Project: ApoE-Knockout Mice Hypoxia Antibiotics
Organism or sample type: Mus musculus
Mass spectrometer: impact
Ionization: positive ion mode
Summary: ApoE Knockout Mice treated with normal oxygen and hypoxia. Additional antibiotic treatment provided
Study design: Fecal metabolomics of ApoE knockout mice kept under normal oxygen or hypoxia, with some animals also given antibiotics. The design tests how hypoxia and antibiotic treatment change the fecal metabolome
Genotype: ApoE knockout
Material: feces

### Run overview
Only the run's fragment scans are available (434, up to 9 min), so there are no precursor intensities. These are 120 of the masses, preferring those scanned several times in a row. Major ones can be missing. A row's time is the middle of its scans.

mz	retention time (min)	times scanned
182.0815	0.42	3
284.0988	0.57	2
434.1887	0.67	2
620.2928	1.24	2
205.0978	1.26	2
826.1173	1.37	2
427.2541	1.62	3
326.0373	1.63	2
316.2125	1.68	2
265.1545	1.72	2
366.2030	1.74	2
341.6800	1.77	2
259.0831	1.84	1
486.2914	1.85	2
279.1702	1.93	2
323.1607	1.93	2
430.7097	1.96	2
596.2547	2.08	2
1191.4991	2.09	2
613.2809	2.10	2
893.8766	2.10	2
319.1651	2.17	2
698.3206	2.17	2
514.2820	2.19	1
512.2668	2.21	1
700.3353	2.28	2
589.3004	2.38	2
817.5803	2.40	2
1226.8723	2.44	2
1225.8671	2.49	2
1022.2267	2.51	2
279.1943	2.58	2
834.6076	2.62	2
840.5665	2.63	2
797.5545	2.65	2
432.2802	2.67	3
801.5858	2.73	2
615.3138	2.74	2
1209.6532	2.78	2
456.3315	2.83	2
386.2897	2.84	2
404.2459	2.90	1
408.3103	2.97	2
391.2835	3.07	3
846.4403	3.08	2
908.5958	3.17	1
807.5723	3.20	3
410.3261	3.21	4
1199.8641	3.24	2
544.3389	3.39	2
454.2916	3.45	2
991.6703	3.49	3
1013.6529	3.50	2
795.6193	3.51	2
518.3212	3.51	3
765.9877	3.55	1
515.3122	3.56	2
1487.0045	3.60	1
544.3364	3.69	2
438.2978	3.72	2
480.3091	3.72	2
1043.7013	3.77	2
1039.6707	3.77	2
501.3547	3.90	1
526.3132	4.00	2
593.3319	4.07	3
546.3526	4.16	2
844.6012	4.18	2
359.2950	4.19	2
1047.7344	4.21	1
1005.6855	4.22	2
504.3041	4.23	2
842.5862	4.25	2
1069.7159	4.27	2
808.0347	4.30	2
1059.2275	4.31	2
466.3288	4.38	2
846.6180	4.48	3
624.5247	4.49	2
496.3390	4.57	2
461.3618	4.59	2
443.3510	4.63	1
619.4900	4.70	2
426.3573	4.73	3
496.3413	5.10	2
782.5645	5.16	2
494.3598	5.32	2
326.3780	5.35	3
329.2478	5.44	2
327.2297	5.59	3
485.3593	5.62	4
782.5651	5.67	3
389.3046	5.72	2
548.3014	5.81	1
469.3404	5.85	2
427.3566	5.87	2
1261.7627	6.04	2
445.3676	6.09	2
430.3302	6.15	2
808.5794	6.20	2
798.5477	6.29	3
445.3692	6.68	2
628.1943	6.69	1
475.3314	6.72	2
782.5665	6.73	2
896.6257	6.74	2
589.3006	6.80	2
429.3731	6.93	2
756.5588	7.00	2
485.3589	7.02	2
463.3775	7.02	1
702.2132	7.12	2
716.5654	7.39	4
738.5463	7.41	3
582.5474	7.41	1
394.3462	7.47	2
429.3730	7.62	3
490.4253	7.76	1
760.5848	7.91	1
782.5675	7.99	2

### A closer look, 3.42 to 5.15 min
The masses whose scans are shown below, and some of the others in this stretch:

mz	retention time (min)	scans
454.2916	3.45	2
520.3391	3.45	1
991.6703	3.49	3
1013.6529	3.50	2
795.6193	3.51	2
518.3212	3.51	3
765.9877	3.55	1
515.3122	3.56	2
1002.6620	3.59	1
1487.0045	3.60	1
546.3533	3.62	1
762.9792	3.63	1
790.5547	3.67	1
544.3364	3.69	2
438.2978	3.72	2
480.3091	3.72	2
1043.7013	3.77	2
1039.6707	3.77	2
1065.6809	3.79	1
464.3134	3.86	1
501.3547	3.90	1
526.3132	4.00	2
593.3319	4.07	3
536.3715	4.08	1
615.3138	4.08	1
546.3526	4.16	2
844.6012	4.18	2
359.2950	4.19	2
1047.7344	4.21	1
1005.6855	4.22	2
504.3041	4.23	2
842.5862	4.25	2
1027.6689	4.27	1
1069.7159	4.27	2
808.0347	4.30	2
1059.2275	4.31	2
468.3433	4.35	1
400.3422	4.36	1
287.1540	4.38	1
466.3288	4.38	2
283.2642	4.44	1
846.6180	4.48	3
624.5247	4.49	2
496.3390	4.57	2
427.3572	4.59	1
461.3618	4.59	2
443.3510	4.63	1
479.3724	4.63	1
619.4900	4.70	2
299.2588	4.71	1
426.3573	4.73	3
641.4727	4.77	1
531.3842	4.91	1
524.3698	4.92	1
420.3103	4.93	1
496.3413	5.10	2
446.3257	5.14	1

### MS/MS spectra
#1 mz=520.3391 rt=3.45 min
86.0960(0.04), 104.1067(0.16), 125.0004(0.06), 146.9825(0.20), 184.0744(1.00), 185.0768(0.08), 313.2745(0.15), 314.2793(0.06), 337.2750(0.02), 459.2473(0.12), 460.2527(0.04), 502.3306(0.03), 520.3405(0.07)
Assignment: Tentatively the lipid LPC 18:2 (C26H50NO7P, [M+H]+).
Peak assignments: m/z 86.0960 C5H12N+; m/z 104.1067 C5H14NO+; m/z 125.0004 C2H6O4P+; m/z 184.0744 C5H15NO4P+; m/z 313.2745 C19H37O3+; m/z 520.3405 precursor

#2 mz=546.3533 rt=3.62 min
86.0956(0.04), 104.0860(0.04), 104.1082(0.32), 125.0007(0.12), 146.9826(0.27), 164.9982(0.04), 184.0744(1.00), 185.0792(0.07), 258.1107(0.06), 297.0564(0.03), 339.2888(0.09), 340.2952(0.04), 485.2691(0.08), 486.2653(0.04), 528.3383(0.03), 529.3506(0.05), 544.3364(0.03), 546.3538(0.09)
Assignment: Tentatively the lipid LPC 20:3 (C28H52NO7P, [M+H]+).
Peak assignments: m/z 104.1082 C5H14NO+; m/z 125.0007 C2H6O4P+; m/z 184.0744 C5H15NO4P+; m/z 258.1107 C8H21NO6P+; m/z 339.2888 C21H39O3+; m/z 546.3538 precursor

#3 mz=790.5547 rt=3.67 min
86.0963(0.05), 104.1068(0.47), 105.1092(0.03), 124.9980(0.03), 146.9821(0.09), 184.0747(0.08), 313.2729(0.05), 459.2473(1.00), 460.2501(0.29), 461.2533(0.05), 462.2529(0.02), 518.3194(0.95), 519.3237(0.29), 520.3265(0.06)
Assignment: Tentative composition C42H81NO10P+. A better scan would help confirm this.

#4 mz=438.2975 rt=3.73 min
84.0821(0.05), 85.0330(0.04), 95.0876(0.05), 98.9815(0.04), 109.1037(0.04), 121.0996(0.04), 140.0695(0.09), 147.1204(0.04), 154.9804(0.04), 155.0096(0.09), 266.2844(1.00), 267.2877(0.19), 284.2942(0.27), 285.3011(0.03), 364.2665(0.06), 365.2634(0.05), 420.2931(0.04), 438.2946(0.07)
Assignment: Likely the lipid LPE O-16:1 (C21H44NO6P, [M+H]+). A better scan would help confirm this.
Peak assignments: m/z 84.0821 C5H10N+; m/z 155.0096 C3H8O5P+; m/z 266.2844 C18H36N+ (C3H9O6P lost); m/z 284.2942 C18H38NO+ (C3H7O5P lost); m/z 438.2946 precursor

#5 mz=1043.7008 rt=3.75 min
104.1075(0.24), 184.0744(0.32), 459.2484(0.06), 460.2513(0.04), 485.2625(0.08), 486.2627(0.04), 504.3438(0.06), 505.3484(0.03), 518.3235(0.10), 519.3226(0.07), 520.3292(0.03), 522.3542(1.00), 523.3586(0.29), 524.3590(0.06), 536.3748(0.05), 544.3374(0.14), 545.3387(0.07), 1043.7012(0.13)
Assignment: Composition C52H105N2O14P2+; not identified further. Much of the strong signal is not assigned to this ion.

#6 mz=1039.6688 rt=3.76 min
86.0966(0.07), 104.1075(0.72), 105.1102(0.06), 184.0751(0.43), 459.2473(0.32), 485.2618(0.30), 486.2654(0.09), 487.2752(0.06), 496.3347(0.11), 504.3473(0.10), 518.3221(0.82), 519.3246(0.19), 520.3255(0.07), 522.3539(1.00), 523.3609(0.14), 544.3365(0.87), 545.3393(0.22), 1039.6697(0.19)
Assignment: Tentative composition C52H101N2O14P2+. Another ion of the same compound would help confirm this.
Peak assignments: m/z 86.0966 C5H12N+; m/z 104.1075 C5H14NO+; m/z 1039.6697 precursor

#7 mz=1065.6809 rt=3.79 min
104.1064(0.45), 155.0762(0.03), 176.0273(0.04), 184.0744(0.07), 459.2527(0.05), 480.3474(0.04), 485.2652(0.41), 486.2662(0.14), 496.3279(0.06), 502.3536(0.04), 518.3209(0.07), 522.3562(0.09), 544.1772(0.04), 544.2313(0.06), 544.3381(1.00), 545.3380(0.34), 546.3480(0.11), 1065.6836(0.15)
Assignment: Composition C52H104N2NaO14P2+; not identified further. Much of the strong signal is not assigned to this ion.

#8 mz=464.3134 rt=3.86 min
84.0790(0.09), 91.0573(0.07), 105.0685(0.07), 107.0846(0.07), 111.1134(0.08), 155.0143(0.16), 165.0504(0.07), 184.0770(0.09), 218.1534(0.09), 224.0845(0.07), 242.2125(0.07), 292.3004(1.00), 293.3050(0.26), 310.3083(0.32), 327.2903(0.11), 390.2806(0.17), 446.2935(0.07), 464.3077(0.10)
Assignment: Likely the lipid LPE O-18:2 (C23H46NO6P, [M+H]+).
Peak assignments: m/z 107.0846 C8H11+; m/z 184.0770 C12H10NO+; m/z 218.1534 C14H20NO+; m/z 242.2125 C14H28NO2+; m/z 292.3004 C20H38N+ (C3H9O6P lost); m/z 327.2903 C20H39O3+ (C3H8NO3P lost); m/z 390.2806 C20H41NO4P+ (C3H6O2 lost)

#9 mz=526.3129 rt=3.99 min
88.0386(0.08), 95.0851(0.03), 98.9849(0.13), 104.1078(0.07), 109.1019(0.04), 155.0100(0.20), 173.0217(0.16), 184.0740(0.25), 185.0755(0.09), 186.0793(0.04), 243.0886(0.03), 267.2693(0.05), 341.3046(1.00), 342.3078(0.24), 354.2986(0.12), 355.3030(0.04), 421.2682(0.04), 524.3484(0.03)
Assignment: Tentatively the lipid LPS 18:0 (C24H48NO9P, [M+H]+).
Peak assignments: m/z 88.0386 C3H6NO2+; m/z 98.9849 H4O4P+; m/z 104.1078 C5H14NO+; m/z 109.1019 C8H13+; m/z 155.0100 C3H8O5P+; m/z 173.0217 C3H10O6P+; m/z 184.0740 C5H15NO4P+; m/z 267.2693 C18H35O+; m/z 341.3046 C21H41O3+ (C3H8NO6P lost); m/z 354.2986 C21H40NO3+ (C3H9O6P lost)

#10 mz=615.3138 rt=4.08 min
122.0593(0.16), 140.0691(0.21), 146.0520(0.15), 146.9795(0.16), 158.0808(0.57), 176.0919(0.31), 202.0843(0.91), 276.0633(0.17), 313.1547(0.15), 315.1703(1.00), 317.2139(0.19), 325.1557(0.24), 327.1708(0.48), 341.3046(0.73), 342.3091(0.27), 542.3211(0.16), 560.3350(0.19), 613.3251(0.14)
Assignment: Ion C33H44N4NaO6+, likely [M+Na]+ of C33H44N4O6; structure open. A better scan would help confirm this.
Peak assignments: m/z 140.0691 C5H11NNaO2+; m/z 146.9795 C4N2NaO3+; m/z 158.0808 C7H12NO3+; m/z 176.0919 C7H14NO4+
Structure candidates for C33H44N4O6 [M+Na]+, most likely first: Urobilinogen, CCC1=C(C)C(Cc2[nH]c(Cc3[nH]c(CC4NC(=O)C(C)=C4CC)c(C)c3CCC(=O)O)c(CCC(=O)O)c2C)NC1=O (0.45); CCC1=C(C)C(Cc2[nH]c(Cc3[nH]c(CC4NC(=O)C(CC)=C4C)c(C)c3CCC(=O)O)c(CCC(=O)O)c2C)NC1=O (0.13); something else (0.42)

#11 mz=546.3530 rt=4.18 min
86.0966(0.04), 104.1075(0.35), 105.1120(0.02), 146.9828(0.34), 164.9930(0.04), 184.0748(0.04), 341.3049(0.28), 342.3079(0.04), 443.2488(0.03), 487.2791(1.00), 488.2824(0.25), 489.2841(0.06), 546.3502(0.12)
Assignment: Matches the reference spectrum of LPC 18:0: C26H54NO7P, ion [M+Na]+.
Peak assignments: m/z 104.1075 C5H14NO+; m/z 146.9828 C2H5NaO4P+; m/z 341.3049 C21H41O3+; m/z 487.2791 C23H45NaO7P+ (C3H9N lost); m/z 546.3502 precursor

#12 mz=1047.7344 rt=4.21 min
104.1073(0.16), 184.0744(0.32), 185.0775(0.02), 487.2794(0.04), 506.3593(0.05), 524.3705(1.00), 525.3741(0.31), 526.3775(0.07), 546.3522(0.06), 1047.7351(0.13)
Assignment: Comes out with scan 11, and together they fit one molecule, C26H54NO7P, as [M+Na]+ there and [2M+H]+ here. That would make the ion C52H109N2O14P2+.

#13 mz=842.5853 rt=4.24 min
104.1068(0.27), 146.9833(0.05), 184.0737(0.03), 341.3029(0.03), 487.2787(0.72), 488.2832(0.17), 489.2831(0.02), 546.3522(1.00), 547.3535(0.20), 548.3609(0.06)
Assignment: Tentative composition C46H85NO10P+. A better scan would help confirm this.
Peak assignments: m/z 104.1068 C5H14NO+; m/z 146.9833 C4H4O4P+

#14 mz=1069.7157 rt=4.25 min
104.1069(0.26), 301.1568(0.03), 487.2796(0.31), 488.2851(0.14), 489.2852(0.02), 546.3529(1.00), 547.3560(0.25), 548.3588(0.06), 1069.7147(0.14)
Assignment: Composition C52H108N2NaO14P2+; not identified further. Much of the strong signal is not assigned to this ion.

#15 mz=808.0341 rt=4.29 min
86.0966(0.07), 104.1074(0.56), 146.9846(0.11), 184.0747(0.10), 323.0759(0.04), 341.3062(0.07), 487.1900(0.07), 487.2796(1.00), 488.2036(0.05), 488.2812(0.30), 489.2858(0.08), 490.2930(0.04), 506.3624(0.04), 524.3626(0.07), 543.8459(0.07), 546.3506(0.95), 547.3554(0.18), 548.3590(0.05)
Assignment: Low-mass fragments fit 104.1074 C5H14NO+, 86.0966 C5H12N+.

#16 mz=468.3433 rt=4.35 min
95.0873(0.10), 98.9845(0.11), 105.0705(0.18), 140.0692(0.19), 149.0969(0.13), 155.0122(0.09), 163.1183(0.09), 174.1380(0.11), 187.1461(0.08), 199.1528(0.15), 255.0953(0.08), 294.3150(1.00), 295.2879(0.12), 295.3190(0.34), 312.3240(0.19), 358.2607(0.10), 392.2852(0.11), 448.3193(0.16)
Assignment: Composition C23H51NO6P+; not identified further. A better scan would help confirm this.
Peak assignments: m/z 98.9845 H4O4P+; m/z 105.0705 C8H9+; m/z 149.0969 C10H13O+; m/z 294.3150 C20H40N+

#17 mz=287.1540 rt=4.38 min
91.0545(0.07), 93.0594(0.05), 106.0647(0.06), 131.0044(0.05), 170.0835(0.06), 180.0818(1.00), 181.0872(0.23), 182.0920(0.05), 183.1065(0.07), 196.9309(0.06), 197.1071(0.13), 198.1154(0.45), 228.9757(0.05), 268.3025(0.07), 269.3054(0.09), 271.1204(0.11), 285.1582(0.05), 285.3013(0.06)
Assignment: Tentative composition C20H19N2+. A better scan would help confirm this.
Peak assignments: m/z 91.0545 C7H7+ (C13H12N2 lost); m/z 106.0647 C7H8N+ (C13H11N lost); m/z 180.0818 C13H10N+ (C7H9N lost); m/z 197.1071 C13H13N2+ (C7H6 lost)

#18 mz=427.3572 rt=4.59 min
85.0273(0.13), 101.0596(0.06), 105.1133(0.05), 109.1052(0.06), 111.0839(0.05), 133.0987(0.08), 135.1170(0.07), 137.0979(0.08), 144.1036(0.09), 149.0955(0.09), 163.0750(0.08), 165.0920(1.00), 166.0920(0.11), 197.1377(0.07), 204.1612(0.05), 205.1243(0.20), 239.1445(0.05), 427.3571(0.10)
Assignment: Ion C29H47O2+, likely [M+H]+ of C29H46O2; structure open.
Peak assignments: m/z 101.0596 C5H9O2+; m/z 135.1170 C10H15+; m/z 149.0955 C10H13O+; m/z 163.0750 C10H11O2+; m/z 165.0920 C10H13O2+; m/z 205.1243 C13H17O2+; m/z 427.3571 precursor
Structure candidates for C29H46O2 [M+H]+, most likely first: CC(C)=CCCC(C)=CCCC(C)CCCC1(C)CCc2c(C)c(O)c(C)c(C)c2O1 (0.12); Cc1c(C)c2c(c(C)c1O)CCC(C)(CCCC(C)CC=CC(C)C=CCC(C)C)O2 (0.04); CC(C)=CCCC(C)CCCC(C)=CCCC1(C)CCc2c(C)c(O)c(C)c(C)c2O1 (in silico) (0.03); something else (0.81)

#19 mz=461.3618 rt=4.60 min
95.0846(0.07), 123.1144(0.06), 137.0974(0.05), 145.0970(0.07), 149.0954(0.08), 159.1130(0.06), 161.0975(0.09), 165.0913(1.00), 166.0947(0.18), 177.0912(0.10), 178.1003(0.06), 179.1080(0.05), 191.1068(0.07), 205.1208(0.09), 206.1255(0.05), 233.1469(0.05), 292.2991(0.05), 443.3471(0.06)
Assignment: Ion C29H49O4+, likely [M+H]+ of C29H48O4; structure open.
Peak assignments: m/z 95.0846 C7H11+; m/z 137.0974 C9H13O+; m/z 149.0954 C10H13O+; m/z 161.0975 C11H13O+; m/z 165.0913 C10H13O2+; m/z 177.0912 C11H13O2+; m/z 179.1080 C11H15O2+; m/z 191.1068 C12H15O2+
Structure candidates for C29H48O4 [M+H]+, most likely first: 13'-carboxy-alpha-tocopherol, Cc1c(C)c2c(c(C)c1O)CCC(C)(CCCC(C)CCCC(C)CCCC(C)C(=O)O)O2 (0.23); something else (0.77)

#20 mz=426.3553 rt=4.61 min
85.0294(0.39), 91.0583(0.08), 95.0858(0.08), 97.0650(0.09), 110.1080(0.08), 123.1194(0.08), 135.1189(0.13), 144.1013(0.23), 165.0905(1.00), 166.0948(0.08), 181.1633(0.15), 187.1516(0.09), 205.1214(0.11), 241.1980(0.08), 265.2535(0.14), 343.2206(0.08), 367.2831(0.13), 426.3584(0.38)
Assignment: Composition C25H48NO4+; not identified further. Class: Fatty Acyls. A better scan would help confirm this.
Peak assignments: m/z 85.0294 C4H5O2+; m/z 95.0858 C7H11+; m/z 97.0650 C6H9O+; m/z 144.1013 C7H14NO2+; m/z 165.0905 C10H13O2+; m/z 205.1214 C13H17O2+; m/z 265.2535 C18H33O+ (C7H15NO3 lost); m/z 367.2831 C22H39O4+ (C3H9N lost); m/z 426.3584 precursor

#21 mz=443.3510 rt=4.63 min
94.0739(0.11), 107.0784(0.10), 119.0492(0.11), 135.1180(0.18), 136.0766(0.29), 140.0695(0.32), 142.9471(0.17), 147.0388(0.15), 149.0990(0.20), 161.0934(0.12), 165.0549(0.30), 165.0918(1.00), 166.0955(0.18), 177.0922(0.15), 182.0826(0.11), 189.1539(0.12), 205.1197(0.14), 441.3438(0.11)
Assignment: Composition C29H47O3+; not identified further. Much of the strong signal is not assigned to this ion.

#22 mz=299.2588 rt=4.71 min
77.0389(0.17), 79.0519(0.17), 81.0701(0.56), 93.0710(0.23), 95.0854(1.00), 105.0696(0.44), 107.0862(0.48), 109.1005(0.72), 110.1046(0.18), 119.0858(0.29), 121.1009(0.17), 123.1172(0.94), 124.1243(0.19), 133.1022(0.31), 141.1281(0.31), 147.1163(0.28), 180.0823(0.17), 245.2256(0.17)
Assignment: Tentatively 10-Oxooctadecanoic acid, CCCCCCCCC(=O)CCCCCCCCC(=O)O (C18H34O3, [M+H]+).
Peak assignments: m/z 77.0389 C6H5+; m/z 81.0701 C6H9+; m/z 93.0710 C7H9+; m/z 95.0854 C7H11+; m/z 105.0696 C8H9+; m/z 107.0862 C8H11+; m/z 109.1005 C8H13+ (C10H22O3 lost); m/z 119.0858 C9H11+; m/z 121.1009 C9H13+; m/z 123.1172 C9H15+ (C9H20O3 lost); m/z 133.1022 C10H13+; m/z 141.1281 C9H17O+ (C9H18O2 lost); m/z 147.1163 C11H15+; m/z 245.2256 C18H29+ (3 H2O lost)
Structure candidates for C18H34O3 [M+H]+, most likely first: 10-Oxooctadecanoic acid, CCCCCCCCC(=O)CCCCCCCCC(=O)O (0.61); something else (0.39)

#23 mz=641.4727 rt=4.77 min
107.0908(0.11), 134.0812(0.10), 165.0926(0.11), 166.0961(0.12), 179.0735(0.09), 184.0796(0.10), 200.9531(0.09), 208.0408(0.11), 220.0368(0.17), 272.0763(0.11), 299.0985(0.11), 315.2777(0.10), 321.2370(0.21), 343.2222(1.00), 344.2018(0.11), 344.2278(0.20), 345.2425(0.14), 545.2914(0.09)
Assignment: Low-mass fragments fit 165.0926 C10H13O2+, 134.0812 C5H12NO3+.

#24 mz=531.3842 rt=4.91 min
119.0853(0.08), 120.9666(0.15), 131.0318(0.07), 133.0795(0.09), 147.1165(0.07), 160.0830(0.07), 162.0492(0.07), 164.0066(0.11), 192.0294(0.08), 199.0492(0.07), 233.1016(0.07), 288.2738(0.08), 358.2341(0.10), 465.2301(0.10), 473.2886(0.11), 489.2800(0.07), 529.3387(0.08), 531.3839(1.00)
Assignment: Tentative composition C27H56NaO8+. Another ion of the same compound would help confirm this.

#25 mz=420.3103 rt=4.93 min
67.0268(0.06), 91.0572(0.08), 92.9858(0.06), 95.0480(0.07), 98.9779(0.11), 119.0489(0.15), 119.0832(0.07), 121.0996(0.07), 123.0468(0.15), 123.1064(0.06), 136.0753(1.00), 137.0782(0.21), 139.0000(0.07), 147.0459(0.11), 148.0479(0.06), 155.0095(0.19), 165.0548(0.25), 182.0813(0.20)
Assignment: [M+H]+ of C25H41NO4; probably Tyr-C16:0, CCCCCCCCCCCCCCCC(=O)NC(Cc1ccc(O)cc1)C(=O)O or a near isomer.
Peak assignments: m/z 119.0489 C8H7O+; m/z 136.0753 C8H10NO+; m/z 165.0548 C9H9O3+; m/z 182.0813 C9H12NO3+
Structure candidates for C25H41NO4 [M+H]+, most likely first: Tyr-C16:0, CCCCCCCCCCCCCCCC(=O)NC(Cc1ccc(O)cc1)C(=O)O (0.44); ethyl 3-(4-hydroxyphenyl)-2-(tetradecanoylamino)propanoate, CCCCCCCCCCCCCC(=O)NC(Cc1ccc(O)cc1)C(=O)OCC (0.03); something else (0.53)

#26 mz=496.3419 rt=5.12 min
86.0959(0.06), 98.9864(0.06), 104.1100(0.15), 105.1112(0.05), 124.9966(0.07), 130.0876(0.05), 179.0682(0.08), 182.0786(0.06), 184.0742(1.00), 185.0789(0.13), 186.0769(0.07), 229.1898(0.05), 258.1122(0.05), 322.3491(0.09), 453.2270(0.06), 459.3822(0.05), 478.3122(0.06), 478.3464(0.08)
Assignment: Tentative composition C24H51NO7P+.
Peak assignments: m/z 86.0959 C5H12N+; m/z 130.0876 C6H12NO2+; m/z 184.0742 C5H15NO4P+; m/z 322.3491 C22H44N+ (C2H7O7P lost)

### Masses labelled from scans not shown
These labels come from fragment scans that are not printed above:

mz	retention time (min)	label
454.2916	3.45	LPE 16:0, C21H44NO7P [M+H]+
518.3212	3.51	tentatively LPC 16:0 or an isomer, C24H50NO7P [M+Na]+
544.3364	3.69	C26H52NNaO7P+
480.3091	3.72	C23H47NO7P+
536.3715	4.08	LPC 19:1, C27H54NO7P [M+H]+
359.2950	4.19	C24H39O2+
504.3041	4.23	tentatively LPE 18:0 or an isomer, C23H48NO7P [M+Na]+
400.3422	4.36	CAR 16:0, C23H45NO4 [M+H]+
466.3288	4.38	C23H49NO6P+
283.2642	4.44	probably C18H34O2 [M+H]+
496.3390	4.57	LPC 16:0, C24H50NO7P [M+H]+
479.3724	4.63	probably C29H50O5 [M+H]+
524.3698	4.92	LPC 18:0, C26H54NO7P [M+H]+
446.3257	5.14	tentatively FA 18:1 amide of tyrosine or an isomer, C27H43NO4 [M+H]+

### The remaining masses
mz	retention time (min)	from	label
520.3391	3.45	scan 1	tentatively LPC 18:2, C26H50NO7P [M+H]+
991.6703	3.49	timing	probably [2M+H]+ of the molecule that gives 518.3212 (tentatively LPC 16:0 or an isomer)
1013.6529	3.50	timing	probably [2M+Na]+ of the molecule that gives 518.3212 (tentatively LPC 16:0 or an isomer)
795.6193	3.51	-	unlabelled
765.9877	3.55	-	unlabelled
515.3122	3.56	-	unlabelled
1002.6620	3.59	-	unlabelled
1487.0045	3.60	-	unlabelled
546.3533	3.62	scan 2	tentatively LPC 20:3, C28H52NO7P [M+H]+
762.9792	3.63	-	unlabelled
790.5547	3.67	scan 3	tentatively C42H81NO10P+
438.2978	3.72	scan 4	likely LPE O-16:1, C21H44NO6P [M+H]+
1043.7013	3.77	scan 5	probably C52H105N2O14P2+ (the spectrum may be mixed)
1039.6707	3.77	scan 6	tentatively C52H101N2O14P2+
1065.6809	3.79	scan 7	probably C52H104N2NaO14P2+ (the spectrum may be mixed)
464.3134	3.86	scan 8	likely LPE O-18:2, C23H46NO6P [M+H]+
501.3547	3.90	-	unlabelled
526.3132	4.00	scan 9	tentatively LPS 18:0, C24H48NO9P [M+H]+
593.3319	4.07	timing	probably [M+H]+ of the molecule that gives 615.3138 (C33H44N4O6)
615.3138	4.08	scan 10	probably C33H44N4O6 [M+Na]+
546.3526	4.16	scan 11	putatively LPC 18:0, C26H54NO7P [M+Na]+
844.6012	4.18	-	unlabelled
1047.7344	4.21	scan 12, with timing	probably [2M+H]+ of the molecule that gives 546.3526 (putatively LPC 18:0)
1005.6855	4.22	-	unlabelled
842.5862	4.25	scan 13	tentatively C46H85NO10P+
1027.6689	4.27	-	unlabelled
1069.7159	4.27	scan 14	probably C52H108N2NaO14P2+ (the spectrum may be mixed)
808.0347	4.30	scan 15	unlabelled
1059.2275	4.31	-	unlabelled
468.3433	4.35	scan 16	probably C23H51NO6P+
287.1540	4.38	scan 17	tentatively C20H19N2+
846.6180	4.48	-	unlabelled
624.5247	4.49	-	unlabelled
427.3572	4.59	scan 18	probably C29H46O2 [M+H]+
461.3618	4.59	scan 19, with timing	probably [M+H-H2O]+ of the molecule that gives 479.3724 (C29H50O5)
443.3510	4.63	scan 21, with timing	probably [M+H-2H2O]+ of the molecule that gives 479.3724 (C29H50O5)
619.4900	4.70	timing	probably [2M+Na]+ of the molecule that gives 299.2588 (tentatively 10-Oxooctadecanoic acid)
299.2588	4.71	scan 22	tentatively 10-Oxooctadecanoic acid, C18H34O3 [M+H]+
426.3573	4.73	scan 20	probably C25H48NO4+
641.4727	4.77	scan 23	unlabelled
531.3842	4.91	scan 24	tentatively C27H56NaO8+
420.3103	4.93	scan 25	likely Tyr-C16:0 or an isomer, C25H41NO4 [M+H]+
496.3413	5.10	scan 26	tentatively C24H51NO7P+

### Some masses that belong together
- At 3.51 min, 3 masses probably come from one molecule, tentatively LPC 16:0 or an isomer (C24H50NO7P): 518.3212 [M+Na]+, 991.6703 [2M+H]+ and 1013.6529 [2M+Na]+.
- At 4.08 min, 2 masses probably come from one molecule, C33H44N4O6: 615.3138 [M+Na]+ and 593.3319 [M+H]+.
- At 4.16 min, 2 masses probably come from one molecule, putatively LPC 18:0 (C26H54NO7P): 546.3526 [M+Na]+ and 1047.7344 [2M+H]+.
- At 4.63 min, 3 masses probably come from one molecule, C29H50O5: 479.3724 [M+H]+, 461.3618 [M+H-H2O]+ and 443.3510 [M+H-2H2O]+.
- At 4.71 min, 2 masses probably come from one molecule, tentatively 10-Oxooctadecanoic acid (C18H34O3): 299.2588 [M+H]+ and 619.4900 [2M+Na]+.